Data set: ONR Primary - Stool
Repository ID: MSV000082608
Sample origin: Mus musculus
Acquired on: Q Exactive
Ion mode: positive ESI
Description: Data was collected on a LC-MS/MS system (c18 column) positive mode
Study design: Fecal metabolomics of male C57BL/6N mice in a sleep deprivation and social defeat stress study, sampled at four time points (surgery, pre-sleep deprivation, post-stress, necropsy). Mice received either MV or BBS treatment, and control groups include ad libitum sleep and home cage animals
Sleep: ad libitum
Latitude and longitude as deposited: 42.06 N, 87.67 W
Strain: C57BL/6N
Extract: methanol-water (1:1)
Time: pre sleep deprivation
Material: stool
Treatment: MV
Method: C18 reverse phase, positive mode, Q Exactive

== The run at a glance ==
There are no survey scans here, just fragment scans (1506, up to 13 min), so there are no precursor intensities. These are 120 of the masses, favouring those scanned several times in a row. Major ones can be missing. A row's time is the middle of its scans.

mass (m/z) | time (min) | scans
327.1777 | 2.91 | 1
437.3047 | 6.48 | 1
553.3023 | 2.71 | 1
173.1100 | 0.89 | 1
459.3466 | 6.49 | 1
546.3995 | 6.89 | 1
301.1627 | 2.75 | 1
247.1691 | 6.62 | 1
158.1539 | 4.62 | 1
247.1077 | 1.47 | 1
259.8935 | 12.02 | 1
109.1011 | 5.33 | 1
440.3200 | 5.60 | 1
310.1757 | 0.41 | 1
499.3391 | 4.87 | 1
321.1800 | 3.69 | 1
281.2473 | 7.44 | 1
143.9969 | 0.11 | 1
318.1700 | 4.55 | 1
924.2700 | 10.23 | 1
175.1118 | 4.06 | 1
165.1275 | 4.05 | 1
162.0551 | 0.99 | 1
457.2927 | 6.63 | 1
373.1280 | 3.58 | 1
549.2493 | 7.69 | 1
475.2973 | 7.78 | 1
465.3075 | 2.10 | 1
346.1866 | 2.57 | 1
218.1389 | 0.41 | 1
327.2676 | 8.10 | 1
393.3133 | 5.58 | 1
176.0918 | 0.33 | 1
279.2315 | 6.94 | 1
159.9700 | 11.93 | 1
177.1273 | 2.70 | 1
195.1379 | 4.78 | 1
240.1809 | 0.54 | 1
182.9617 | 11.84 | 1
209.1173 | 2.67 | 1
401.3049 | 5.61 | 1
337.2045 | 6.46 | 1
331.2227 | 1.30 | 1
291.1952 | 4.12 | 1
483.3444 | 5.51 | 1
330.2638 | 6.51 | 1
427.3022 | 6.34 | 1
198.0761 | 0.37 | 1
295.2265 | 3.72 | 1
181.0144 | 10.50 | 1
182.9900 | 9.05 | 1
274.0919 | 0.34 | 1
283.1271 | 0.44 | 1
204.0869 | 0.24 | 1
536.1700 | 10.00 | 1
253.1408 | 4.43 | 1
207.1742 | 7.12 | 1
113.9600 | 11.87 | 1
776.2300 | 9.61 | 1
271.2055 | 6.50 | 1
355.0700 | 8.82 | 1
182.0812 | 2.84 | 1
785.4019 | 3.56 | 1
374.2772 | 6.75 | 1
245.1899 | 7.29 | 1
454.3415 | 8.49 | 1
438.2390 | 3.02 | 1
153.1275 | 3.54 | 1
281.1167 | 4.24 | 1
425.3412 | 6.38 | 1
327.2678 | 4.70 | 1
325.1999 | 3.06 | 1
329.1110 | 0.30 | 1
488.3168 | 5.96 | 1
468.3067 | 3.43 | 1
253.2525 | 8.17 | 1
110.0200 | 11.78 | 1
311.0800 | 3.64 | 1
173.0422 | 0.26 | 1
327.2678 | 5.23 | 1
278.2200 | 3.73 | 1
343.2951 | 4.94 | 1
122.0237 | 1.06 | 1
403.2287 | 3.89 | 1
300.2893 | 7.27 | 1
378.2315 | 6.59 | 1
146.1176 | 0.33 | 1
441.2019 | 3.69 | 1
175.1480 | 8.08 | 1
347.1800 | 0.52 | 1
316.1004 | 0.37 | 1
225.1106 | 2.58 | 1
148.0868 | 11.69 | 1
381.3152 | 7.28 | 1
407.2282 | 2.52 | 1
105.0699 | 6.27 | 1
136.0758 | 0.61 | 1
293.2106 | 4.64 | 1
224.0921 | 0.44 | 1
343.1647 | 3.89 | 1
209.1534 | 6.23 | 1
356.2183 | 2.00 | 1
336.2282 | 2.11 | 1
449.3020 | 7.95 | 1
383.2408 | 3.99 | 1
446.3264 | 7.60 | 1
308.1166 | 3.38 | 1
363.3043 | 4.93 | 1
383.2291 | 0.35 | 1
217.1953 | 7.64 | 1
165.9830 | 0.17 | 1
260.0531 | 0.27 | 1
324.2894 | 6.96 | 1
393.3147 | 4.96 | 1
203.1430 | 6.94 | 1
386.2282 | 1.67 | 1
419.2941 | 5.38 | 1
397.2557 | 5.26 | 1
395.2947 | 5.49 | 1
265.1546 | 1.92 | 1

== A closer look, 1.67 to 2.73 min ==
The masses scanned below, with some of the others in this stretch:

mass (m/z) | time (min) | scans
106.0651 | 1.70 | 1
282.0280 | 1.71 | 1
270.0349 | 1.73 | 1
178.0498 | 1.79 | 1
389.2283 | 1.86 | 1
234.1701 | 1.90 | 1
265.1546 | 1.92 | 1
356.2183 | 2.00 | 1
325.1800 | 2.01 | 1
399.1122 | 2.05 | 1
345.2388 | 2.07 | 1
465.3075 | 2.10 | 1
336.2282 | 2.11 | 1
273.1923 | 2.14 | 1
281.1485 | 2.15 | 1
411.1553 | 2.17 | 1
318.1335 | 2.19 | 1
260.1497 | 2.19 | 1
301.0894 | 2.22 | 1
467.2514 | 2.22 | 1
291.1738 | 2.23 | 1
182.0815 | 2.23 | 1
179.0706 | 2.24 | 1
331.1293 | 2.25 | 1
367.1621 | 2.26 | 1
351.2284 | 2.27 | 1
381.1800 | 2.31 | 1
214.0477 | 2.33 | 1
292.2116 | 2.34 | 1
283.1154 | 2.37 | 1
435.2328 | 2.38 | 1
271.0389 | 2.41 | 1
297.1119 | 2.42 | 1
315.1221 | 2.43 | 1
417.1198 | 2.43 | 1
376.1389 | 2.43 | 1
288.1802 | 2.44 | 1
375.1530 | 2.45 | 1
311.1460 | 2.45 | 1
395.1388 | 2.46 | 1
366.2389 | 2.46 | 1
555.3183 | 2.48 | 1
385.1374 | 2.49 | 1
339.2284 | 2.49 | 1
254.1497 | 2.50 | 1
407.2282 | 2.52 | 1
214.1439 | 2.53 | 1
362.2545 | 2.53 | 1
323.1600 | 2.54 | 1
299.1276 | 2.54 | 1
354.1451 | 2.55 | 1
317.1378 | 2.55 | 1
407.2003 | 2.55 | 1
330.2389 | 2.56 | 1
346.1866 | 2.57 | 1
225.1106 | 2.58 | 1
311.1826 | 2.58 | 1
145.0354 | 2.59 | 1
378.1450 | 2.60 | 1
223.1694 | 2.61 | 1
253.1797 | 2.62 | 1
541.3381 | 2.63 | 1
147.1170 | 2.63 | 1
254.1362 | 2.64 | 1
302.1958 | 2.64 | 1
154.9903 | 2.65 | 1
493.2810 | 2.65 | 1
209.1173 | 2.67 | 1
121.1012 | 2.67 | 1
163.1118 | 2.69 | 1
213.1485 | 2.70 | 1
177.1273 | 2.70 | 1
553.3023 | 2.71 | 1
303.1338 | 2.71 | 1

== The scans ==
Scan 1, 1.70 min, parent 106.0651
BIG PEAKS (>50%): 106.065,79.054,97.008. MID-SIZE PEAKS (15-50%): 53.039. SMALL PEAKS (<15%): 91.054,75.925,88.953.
The ion is C7H8N+.
Peak assignments:
53.039 C4H5+ (loss of C3H3N)
79.054 C6H7+ (loss of HCN)
106.065 C7H8N+ (precursor)

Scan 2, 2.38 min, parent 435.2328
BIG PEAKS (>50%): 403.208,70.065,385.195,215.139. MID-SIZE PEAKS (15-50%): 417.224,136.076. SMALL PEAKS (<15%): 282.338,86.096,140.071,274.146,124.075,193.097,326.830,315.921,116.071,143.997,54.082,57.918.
Precursor loses H2O to 417.224, CH4O to 403.208. Small ions: 140.071 C7H10NO2+, 116.071 C5H10NO2+, 86.096 C5H12N+, 70.065 C4H8N+. Possible markers: 70.065 (proline immonium).

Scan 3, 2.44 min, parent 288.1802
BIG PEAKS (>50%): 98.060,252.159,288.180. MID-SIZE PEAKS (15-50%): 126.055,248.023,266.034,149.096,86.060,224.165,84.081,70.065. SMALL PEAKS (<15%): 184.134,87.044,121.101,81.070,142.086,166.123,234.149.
C14H26NO5+; most likely C14H25NO5 as [M+H]+. No structure assigned.
Peak assignments:
70.065 C4H8N+
81.070 C6H9+
84.081 C5H10N+
86.060 C4H8NO+
87.044 C4H7O2+
98.060 C5H8NO+ (loss of C9H18O4)
121.101 C9H13+ (loss of C5H13NO5)
126.055 C6H8NO2+ (loss of C8H18O3)
142.086 C7H12NO2+ (loss of C7H14O3)
149.096 C10H13O+
166.123 C10H16NO+ (loss of C4H10O4)
184.134 C10H18NO2+ (loss of C4H8O3)
224.165 C13H22NO2+ (loss of CH2O2 + H2O)
234.149 C14H20NO2+ (loss of 3 H2O)
252.159 C14H22NO3+ (loss of 2 H2O)
288.180 C14H26NO5+ (precursor)

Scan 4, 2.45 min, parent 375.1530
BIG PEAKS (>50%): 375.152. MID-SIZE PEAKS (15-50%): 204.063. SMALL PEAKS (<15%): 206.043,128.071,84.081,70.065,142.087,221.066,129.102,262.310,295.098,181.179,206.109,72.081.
Small ions: 142.087 C7H12NO2+, 128.071 C6H10NO2+, 84.081 C5H10N+, 72.081 C4H10N+, 70.065 C4H8N+. Possible markers: 84.081 (lysine or pipecolate immonium).

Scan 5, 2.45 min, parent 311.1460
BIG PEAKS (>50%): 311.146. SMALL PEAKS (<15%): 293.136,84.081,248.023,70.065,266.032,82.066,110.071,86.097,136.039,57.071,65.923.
Tentatively histidine, NC(Cc1c[nH]cn1)C(=O)O (C6H9N3O2, [2M+H]+). This ion alone may not settle the call.
Peak assignments:
70.065 C4H8N+
82.066 C5H8N+
84.081 C5H10N+
86.097 C5H12N+
110.071 C5H8N3+
136.039 C7H6NO2+ (loss of C5H13N5O2)
293.136 C12H17N6O3+ (loss of H2O)
311.146 C12H19N6O4+ (precursor)

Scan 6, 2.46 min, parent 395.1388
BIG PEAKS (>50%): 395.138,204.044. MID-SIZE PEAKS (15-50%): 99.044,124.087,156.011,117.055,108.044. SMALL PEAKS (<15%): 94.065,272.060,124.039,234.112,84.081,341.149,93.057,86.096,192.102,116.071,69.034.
C17H23N4O5S+; most likely C17H22N4O5S as [M+H]+. No structure assigned. Likely class: Benzene and substituted derivatives. A better scan would help confirm this.
Peak assignments:
69.034 C4H5O+
84.081 C5H10N+
86.096 C5H12N+
93.057 C6H7N+•
94.065 C6H8N+
99.044 C5H7O2+
108.044 C6H6NO+
116.071 C5H10NO2+
117.055 C5H9O3+
124.039 C6H6NO2+
124.087 C6H10N3+
156.011 C6H6NO2S+
192.102 C11H14NO2+
234.112 C13H16NO3+ (loss of C4H7N3O2S)
272.060 C11H14NO5S+ (loss of C6H9N3)
395.138 C17H23N4O5S+ (precursor)

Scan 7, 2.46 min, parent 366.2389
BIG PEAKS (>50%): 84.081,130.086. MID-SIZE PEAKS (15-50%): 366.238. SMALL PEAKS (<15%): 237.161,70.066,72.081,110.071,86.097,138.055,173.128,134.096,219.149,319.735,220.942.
Candidate ion formulas, none certain: C19H32N3O4+, score 0.84. Top candidate: [M+H]+ of C19H31N3O4. If C19H32N3O4+: assigned ions: 237.161 C13H21N2O2+, 219.149 C13H19N2O+, 173.128 C8H17N2O2+, 138.055 C7H8NO2+, 134.096 C9H12N+, 130.086 C6H12NO2+, 110.071 C5H8N3+, 86.097 C5H12N+, 84.081 C5H10N+, 72.081 C4H10N+, 70.066 C4H8N+.

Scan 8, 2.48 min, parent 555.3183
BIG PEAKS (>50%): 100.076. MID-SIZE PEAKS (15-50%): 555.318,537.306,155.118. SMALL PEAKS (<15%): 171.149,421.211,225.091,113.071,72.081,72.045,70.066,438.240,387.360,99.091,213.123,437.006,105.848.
Ion formula probably C30H43N4O6+. A better scan would help confirm this.
Peak assignments:
100.076 C5H10NO+
113.071 C5H9N2O+
155.118 C8H15N2O+
171.149 C9H19N2O+
225.091 C15H13O2+
421.211 C25H29N2O4+ (loss of C5H14N2O2)
537.306 C30H41N4O5+ (loss of H2O)
555.318 C30H43N4O6+ (precursor)

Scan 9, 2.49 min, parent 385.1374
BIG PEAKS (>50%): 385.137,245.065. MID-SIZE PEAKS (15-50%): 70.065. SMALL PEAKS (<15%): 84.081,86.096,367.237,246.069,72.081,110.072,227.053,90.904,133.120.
Ion formula probably C18H22N2NaO6+. This ion alone may not settle the call.
Peak assignments:
70.065 C4H8N+
72.081 C4H10N+
84.081 C5H10N+
86.096 C5H12N+
227.053 C8H12NaO6+ (loss of C10H10N2)
245.065 C11H12NNaO4+•
385.137 C18H22N2NaO6+ (precursor)

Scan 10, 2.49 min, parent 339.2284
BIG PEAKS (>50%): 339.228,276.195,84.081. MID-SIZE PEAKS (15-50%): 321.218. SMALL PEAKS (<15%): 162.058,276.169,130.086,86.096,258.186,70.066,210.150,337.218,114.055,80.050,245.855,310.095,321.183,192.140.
Ion formula probably C18H31N2O4+.
Peak assignments:
70.066 C4H8N+
80.050 C5H6N+
84.081 C5H10N+
86.096 C5H12N+
114.055 C5H8NO2+
130.086 C6H12NO2+
258.186 C17H24NO+
276.195 C17H26NO2+ (loss of CH5NO2)
321.218 C18H29N2O3+ (loss of H2O)
339.228 C18H31N2O4+ (precursor)
Chance of each structure for C18H30N2O4 [M+H]+:
NC(CCCCn1cccc1CCCCCCCC(=O)O)C(=O)O (in silico), p=0.16
none of these, p=0.84

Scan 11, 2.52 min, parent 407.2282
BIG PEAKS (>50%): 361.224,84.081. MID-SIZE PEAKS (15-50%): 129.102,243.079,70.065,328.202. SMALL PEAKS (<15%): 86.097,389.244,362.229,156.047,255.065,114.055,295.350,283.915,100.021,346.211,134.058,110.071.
Ion formula probably C20H31N4O5+. The call may need more than this one scan.
Peak assignments:
70.065 C4H8N+
84.081 C5H10N+
86.097 C5H12N+
110.071 C5H8N3+
114.055 C5H8NO2+
129.102 C6H13N2O+
328.202 C19H26N3O2+ (loss of CH5NO3)
346.211 C19H28N3O3+ (loss of CH3NO2)
361.224 C19H29N4O3+ (loss of CH2O2)
Chance of each structure for C20H30N4O5 [M+H]+:
Ile-Gln-Phe, CCC(C)C(N)C(=O)NC(CCC(N)=O)C(=O)NC(Cc1ccccc1)C(=O)O, p=0.19
Leu-Gln-Phe, CC(C)CC(N)C(=O)NC(CCC(N)=O)C(=O)NC(Cc1ccccc1)C(=O)O, p=0.06
none of these, p=0.75

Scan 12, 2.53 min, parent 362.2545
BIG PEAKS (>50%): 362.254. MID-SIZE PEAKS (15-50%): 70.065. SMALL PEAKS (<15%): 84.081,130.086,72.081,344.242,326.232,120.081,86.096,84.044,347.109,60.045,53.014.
Ion formula probably C18H36NO6+. The call may need more than this one scan.
Peak assignments:
326.232 C18H32NO4+ (loss of 2 H2O)
344.242 C18H34NO5+ (loss of H2O)
362.254 C18H36NO6+ (precursor)

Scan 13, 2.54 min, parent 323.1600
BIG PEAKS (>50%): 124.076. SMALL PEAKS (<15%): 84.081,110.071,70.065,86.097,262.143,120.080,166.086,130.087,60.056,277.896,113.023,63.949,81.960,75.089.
Ion formula probably C16H23N2O5+. This ion alone may not settle the call.
Peak assignments:
70.065 C4H8N+
84.081 C5H10N+
86.097 C5H12N+
124.076 C7H10NO+ (loss of C9H13NO4)

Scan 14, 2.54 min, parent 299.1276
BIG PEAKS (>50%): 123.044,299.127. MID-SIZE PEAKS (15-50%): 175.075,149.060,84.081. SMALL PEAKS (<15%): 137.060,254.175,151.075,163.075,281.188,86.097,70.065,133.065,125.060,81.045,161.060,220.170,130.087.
Small ions: 123.044 C7H7O2+, 84.081 C5H10N+. Possible markers: 84.081 (lysine or pipecolate immonium).

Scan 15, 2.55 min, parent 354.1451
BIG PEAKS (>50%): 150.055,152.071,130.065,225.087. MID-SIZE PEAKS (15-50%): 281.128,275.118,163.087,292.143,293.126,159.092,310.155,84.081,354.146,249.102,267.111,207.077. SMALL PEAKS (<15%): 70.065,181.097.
C19H20N3O4+; most likely C19H19N3O4 as [M+H]+. No structure assigned.
Peak assignments:
70.065 C4H8N+
84.081 C5H10N+
130.065 C9H8N+
150.055 C8H8NO2+
152.071 C8H10NO2+
159.092 C10H11N2+ (loss of C9H9NO4)
163.087 C9H11N2O+ (loss of C10H9NO3)
181.097 C9H13N2O2+ (loss of C10H7NO2)
207.077 C10H11N2O3+ (loss of C9H9NO)
225.087 C10H13N2O4+ (loss of C9H7N)
249.102 C16H13N2O+ (loss of C3H7NO3)
275.118 C18H15N2O+ (loss of CH5NO3)
281.128 C17H17N2O2+ (loss of C2H3NO2)
310.155 C18H20N3O2+ (loss of CO2)
354.146 C19H20N3O4+ (precursor)
Chance of each structure for C19H19N3O4 [M+H]+:
Cc1ncc(CO)c(C2NC(C(=O)O)Cc3c2[nH]c2ccccc32)c1O, p=0.46
Cc1ncc(CO)c(C=NC(Cc2c[nH]c3ccccc23)C(=O)O)c1O, p=0.09
O=C(O)C1=CC(=CC=NC(Cc2c[nH]c3ccccc23)C(=O)O)CCN1, p=0.03
none of these, p=0.42

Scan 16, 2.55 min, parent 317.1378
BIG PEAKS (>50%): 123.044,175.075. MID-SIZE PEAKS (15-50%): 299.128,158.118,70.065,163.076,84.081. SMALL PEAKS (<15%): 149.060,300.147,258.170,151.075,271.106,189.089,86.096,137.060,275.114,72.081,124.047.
Precursor loses H2O to 299.128. Small ions: 158.118 C8H16NO2+, 123.044 C7H7O2+, 86.096 C5H12N+, 84.081 C5H10N+, 70.065 C4H8N+. Possible markers: 84.081 (lysine or pipecolate immonium), 70.065 (proline immonium). Candidate ion formulas, none certain: C12H22N4O4P+, score 0.46.

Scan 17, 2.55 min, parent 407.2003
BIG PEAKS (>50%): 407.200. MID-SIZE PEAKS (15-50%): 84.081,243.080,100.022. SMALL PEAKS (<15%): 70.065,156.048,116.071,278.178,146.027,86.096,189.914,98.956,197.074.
Small ions: 116.071 C5H10NO2+, 86.096 C5H12N+, 84.081 C5H10N+, 70.065 C4H8N+. Possible markers: 86.096 (leucine or isoleucine immonium), 84.081 (lysine or pipecolate immonium), 70.065 (proline immonium). Candidate ion formulas, none certain: C21H31N2O4S+, score 0.44.

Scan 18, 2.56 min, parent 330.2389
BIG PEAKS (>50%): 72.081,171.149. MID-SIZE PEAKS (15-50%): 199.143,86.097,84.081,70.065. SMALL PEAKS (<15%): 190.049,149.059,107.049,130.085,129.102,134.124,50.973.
C16H32N3O4+; most likely C16H31N3O4 as [M+H]+. No structure assigned.
Peak assignments:
70.065 C4H8N+
72.081 C4H10N+
84.081 C5H10N+
86.097 C5H12N+
107.049 C7H7O+
149.059 C9H9O2+
171.149 C9H19N2O+ (loss of C7H13NO3)
199.143 C10H19N2O2+ (loss of C6H13NO2)
Chance of each structure for C16H31N3O4 [M+H]+:
Val-Val-Leu, CC(C)CC(NC(=O)C(NC(=O)C(N)C(C)C)C(C)C)C(=O)O, p=0.29
Val-Val-Ile, CCC(C)C(NC(=O)C(NC(=O)C(N)C(C)C)C(C)C)C(=O)O, p=0.18
none of these, p=0.53

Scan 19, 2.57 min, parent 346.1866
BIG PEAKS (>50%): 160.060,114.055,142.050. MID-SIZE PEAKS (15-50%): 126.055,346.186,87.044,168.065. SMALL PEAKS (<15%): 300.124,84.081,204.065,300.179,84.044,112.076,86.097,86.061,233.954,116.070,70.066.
Small ions: 168.065 C8H10NO3+, 142.050 C6H8NO3+, 126.055 C6H8NO2+, 114.055 C5H8NO2+, 112.076 C6H10NO+, 87.044 C4H7O2+, 86.097 C5H12N+, 84.081 C5H10N+, 84.044 C4H6NO+.

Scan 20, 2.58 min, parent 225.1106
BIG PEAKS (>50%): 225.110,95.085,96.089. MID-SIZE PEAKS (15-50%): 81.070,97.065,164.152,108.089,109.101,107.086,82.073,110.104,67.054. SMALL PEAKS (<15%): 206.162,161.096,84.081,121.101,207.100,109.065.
Precursor loses H2O to 207.100. Small ions: 121.101 C9H13+, 109.101 C8H13+, 107.086 C8H11+, 97.065 C6H9O+, 95.085 C7H11+, 84.081 C5H10N+, 81.070 C6H9+, 67.054 C5H7+. Possible markers: 84.081 (lysine or pipecolate immonium).

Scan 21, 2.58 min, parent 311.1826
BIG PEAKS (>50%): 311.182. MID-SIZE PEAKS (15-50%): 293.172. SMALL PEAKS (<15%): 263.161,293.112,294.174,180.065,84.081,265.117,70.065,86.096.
Ion formula probably C15H28NaO5+.
Peak assignments:
263.161 C14H24NaO3+ (loss of CH4O2)
293.172 C15H26NaO4+ (loss of H2O)
311.182 C15H28NaO5+ (precursor)

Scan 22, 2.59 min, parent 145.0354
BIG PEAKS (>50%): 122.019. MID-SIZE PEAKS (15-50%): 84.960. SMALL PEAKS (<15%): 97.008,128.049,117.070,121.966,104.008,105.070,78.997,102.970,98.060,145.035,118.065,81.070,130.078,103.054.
Not annotated.

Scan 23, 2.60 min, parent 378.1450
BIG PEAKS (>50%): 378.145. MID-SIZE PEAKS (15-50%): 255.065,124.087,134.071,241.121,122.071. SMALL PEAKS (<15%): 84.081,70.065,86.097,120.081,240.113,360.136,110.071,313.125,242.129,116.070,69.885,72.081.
Precursor loses H2O to 360.136. Candidate ion formulas, none certain: C21H20N3O4+, score 0.86. Top candidate: [M+H]+ of C21H19N3O4. If C21H20N3O4+: fragment formulas: 360.136 C21H18N3O3+, 255.065 C15H11O4+, 242.129 C14H16N3O+, 240.113 C14H14N3O+, 134.071 C7H8N3+, 124.087 C6H10N3+, 122.071 C6H8N3+, 120.081 C8H10N+, 116.070 C5H10NO2+, 110.071 C5H8N3+, 86.097 C5H12N+, 84.081 C5H10N+, 72.081 C4H10N+, 70.065 C4H8N+.

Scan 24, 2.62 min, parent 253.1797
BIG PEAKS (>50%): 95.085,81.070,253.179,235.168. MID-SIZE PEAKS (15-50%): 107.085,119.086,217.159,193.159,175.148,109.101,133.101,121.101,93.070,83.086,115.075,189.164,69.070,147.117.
Precursor loses 2 H2O to 217.159, C2H4O2 to 193.159, CH2O2 + H2O to 189.164. Small ions: 147.117 C11H15+, 133.101 C10H13+, 121.101 C9H13+, 119.086 C9H11+, 115.075 C6H11O2+, 109.101 C8H13+, 107.085 C8H11+, 95.085 C7H11+, 93.070 C7H9+, 83.086 C6H11+, 81.070 C6H9+, 69.070 C5H9+.

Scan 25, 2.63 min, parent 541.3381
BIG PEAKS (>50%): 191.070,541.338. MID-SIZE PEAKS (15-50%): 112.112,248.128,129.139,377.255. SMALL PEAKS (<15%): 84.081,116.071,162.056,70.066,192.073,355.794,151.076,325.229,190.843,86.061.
C30H45N4O5+; most likely C30H44N4O5 as [M+H]+. No structure assigned.
Peak assignments:
70.066 C4H8N+
84.081 C5H10N+
86.061 C4H8NO+
112.112 C7H14N+
116.071 C5H10NO2+
129.139 C7H17N2+
151.076 C9H11O2+
162.056 C9H8NO2+
191.070 C11H11O3+
248.128 C14H18NO3+
325.229 C21H29N2O+
377.255 C20H33N4O3+ (loss of C10H12O2)
541.338 C30H45N4O5+ (precursor)

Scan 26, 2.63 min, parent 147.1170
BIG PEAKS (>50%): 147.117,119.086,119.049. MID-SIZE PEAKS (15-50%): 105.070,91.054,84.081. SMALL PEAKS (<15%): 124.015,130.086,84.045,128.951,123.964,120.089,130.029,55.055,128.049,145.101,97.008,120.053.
Precursor loses C2H4 to 119.086, C3H6 to 105.070, C4H8 to 91.054. Small ions: 119.086 C9H11+, 105.070 C8H9+, 91.054 C7H7+, 55.055 C4H7+. Possible markers: 91.054 (benzyl or tropylium).

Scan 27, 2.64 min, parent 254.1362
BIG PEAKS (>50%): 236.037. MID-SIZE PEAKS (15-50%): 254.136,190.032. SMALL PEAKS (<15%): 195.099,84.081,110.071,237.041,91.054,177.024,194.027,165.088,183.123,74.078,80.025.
The ion is C11H21NNaO4+. This ion alone may not settle the call. Much of the strong signal is not assigned to this ion.

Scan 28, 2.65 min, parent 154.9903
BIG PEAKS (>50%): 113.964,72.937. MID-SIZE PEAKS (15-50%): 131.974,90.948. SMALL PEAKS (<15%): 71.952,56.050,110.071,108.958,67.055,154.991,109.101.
Likely inorganic or metal-containing ion.

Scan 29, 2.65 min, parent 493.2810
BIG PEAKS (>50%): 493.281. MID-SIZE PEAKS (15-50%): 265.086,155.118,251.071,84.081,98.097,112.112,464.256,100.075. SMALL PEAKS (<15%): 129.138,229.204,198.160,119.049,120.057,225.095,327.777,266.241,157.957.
[M+H]+ of C28H36N4O4; a weak lead is O=C1C2c3cc(ccc3OC2c2ccc(O)cc2)C2CC(O)=NCCCN1CCCCNCCCN2 or something close to it.
Peak assignments:
84.081 C5H10N+
98.097 C6H12N+
100.075 C5H10NO+
112.112 C7H14N+
119.049 C8H7O+
120.057 C8H8O+•
129.138 C7H17N2+
155.118 C8H15N2O+
198.160 C10H20N3O+
251.071 C16H11O3+
265.086 C17H13O3+
464.256 C27H34N3O4+ (loss of CH3N)
493.281 C28H37N4O4+ (precursor)
Chance of each structure for C28H36N4O4 [M+H]+:
O=C1C2c3cc(ccc3OC2c2ccc(O)cc2)C2CC(O)=NCCCN1CCCCNCCCN2, p=0.37
O=C1CC2NCCCNCCCCN(CCCN1)C(=O)C=Cc1ccc(O)c(c1)Oc1ccc2cc1, p=0.06
O=C1CC2NCCCCNCCCN(CCCN1)C(=O)C1c3cc2ccc3OC1c1ccc(O)cc1, p=0.04
O=C1CC2NCCCNCCCCN(CCCN1)C(=O)C1c3c(cccc32)OC1c1ccc(O)cc1, p=0.04
none of these, p=0.49

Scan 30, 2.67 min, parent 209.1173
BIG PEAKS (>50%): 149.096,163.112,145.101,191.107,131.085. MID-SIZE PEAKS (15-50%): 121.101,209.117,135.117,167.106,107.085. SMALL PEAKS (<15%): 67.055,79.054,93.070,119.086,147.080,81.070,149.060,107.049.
[M+H-H2O]+ of C12H18O4; a weak lead is 12-hydroxyjasmonic acid, O=C(O)CC1CCC(=O)C1CC=CCCO or something close to it.
Peak assignments:
67.055 C5H7+ (loss of C7H10O3)
79.054 C6H7+ (loss of C6H10O3)
81.070 C6H9+ (loss of C6H8O3)
93.070 C7H9+ (loss of C5H8O3)
107.049 C7H7O+ (loss of C5H10O2)
107.085 C8H11+ (loss of C4H6O3)
119.086 C9H11+ (loss of C3H6O3)
121.101 C9H13+ (loss of C3H4O3)
131.085 C10H11+ (loss of C2H6O3)
135.117 C10H15+ (loss of C2H2O3)
145.101 C11H13+ (loss of CH2O2 + H2O)
147.080 C10H11O+ (loss of C2H6O2)
149.060 C9H9O2+ (loss of C3H8O)
149.096 C10H13O+ (loss of C2H4O2)
163.112 C11H15O+ (loss of CH2O2)
167.106 C10H15O2+ (loss of C2H2O)
191.107 C12H15O2+ (loss of H2O)
209.117 C12H17O3+ (precursor)
Chance of each structure for C12H18O4 [M+H-H2O]+:
12-hydroxyjasmonic acid, O=C(O)CC1CCC(=O)C1CC=CCCO, p=0.22
4'-hydroxyjasmonic acid, CC(O)C=CCC1C(=O)CCC1CC(=O)O, p=0.06
none of these, p=0.72

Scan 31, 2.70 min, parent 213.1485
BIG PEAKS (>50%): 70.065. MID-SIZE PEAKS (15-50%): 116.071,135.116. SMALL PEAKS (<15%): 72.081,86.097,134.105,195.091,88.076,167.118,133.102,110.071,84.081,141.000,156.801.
Small ions: 167.118 C9H15N2O+, 135.116 C10H15+.

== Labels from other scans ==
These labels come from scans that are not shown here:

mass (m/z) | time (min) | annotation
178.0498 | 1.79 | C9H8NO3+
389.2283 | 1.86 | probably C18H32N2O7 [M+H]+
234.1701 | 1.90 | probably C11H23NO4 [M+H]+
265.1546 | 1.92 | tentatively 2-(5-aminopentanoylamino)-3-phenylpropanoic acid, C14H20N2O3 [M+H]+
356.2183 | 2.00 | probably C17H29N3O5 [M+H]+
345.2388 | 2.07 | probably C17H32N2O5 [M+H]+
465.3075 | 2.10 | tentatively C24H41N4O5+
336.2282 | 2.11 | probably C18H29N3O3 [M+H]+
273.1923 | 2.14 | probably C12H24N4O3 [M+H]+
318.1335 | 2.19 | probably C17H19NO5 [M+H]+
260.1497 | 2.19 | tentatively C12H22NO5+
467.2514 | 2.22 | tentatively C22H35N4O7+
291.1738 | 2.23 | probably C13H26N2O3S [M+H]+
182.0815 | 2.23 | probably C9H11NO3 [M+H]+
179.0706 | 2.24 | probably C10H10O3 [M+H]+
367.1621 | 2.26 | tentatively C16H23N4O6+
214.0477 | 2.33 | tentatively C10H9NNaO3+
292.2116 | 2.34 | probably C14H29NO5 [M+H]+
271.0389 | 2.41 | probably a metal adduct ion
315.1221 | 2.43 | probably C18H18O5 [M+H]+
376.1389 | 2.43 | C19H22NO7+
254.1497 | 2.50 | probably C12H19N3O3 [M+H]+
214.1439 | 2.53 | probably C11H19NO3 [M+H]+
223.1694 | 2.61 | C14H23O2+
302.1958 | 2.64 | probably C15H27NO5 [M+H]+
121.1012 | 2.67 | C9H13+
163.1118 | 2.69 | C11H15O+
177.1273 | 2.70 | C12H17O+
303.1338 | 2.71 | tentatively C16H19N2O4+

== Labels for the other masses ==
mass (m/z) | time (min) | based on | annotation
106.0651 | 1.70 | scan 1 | C7H8N+
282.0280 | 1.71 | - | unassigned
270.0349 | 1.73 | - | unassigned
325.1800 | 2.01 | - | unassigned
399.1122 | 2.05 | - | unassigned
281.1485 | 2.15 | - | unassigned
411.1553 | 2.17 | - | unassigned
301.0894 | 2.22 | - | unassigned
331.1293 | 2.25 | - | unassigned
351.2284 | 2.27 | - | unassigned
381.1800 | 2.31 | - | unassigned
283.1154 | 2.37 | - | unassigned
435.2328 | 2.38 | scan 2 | unassigned
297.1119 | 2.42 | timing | probably [M+H-H2O]+ of the molecule that gives 315.1221 (C18H18O5)
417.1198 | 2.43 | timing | probably [M+Na]+ of the molecule that gives 395.1388 (C17H22N4O5S)
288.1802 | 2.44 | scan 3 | probably C14H25NO5 [M+H]+
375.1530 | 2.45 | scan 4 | unassigned
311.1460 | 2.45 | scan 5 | tentatively histidine, C6H9N3O2 [2M+H]+
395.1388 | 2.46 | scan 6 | probably C17H22N4O5S [M+H]+
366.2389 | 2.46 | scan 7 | unassigned
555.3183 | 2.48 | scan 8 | tentatively C30H43N4O6+
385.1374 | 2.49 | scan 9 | tentatively C18H22N2NaO6+
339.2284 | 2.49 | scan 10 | tentatively C18H31N2O4+
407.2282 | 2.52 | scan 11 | tentatively C20H31N4O5+
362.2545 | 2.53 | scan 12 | tentatively C18H36NO6+
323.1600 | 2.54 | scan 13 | tentatively C16H23N2O5+
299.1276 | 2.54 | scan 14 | unassigned
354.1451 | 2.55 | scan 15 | probably C19H19N3O4 [M+H]+
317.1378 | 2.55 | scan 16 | unassigned
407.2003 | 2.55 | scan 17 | unassigned
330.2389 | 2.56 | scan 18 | probably C16H31N3O4 [M+H]+
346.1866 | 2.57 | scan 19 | unassigned
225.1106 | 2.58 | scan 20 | unassigned
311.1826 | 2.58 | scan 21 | tentatively C15H28NaO5+
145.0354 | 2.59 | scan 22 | unassigned
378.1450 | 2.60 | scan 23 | unassigned
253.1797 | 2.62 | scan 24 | unassigned
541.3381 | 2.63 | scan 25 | probably C30H44N4O5 [M+H]+
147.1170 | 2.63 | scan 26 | unassigned
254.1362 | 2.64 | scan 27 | probably C11H21NNaO4+ (the spectrum may be mixed)
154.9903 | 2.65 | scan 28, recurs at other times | probably an inorganic or metal-containing ion (perhaps background, or a peak's tail)
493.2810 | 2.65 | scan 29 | tentatively O=C1C2c3cc(ccc3OC2c2ccc(O)cc2)C2CC(O)=NCCCN1CCCCNCCCN2 or an isomer, C28H36N4O4 [M+H]+
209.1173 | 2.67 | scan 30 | tentatively 12-hydroxyjasmonic acid or an isomer, C12H18O4 [M+H-H2O]+
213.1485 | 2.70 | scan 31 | unassigned
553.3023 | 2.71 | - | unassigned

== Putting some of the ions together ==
- At 2.43 min, 2 masses probably come from one molecule, C18H18O5: 315.1221 [M+H]+ and 297.1119 [M+H-H2O]+.
- At 2.46 min, 2 masses probably come from one molecule, C17H22N4O5S: 395.1388 [M+H]+ and 417.1198 [M+Na]+.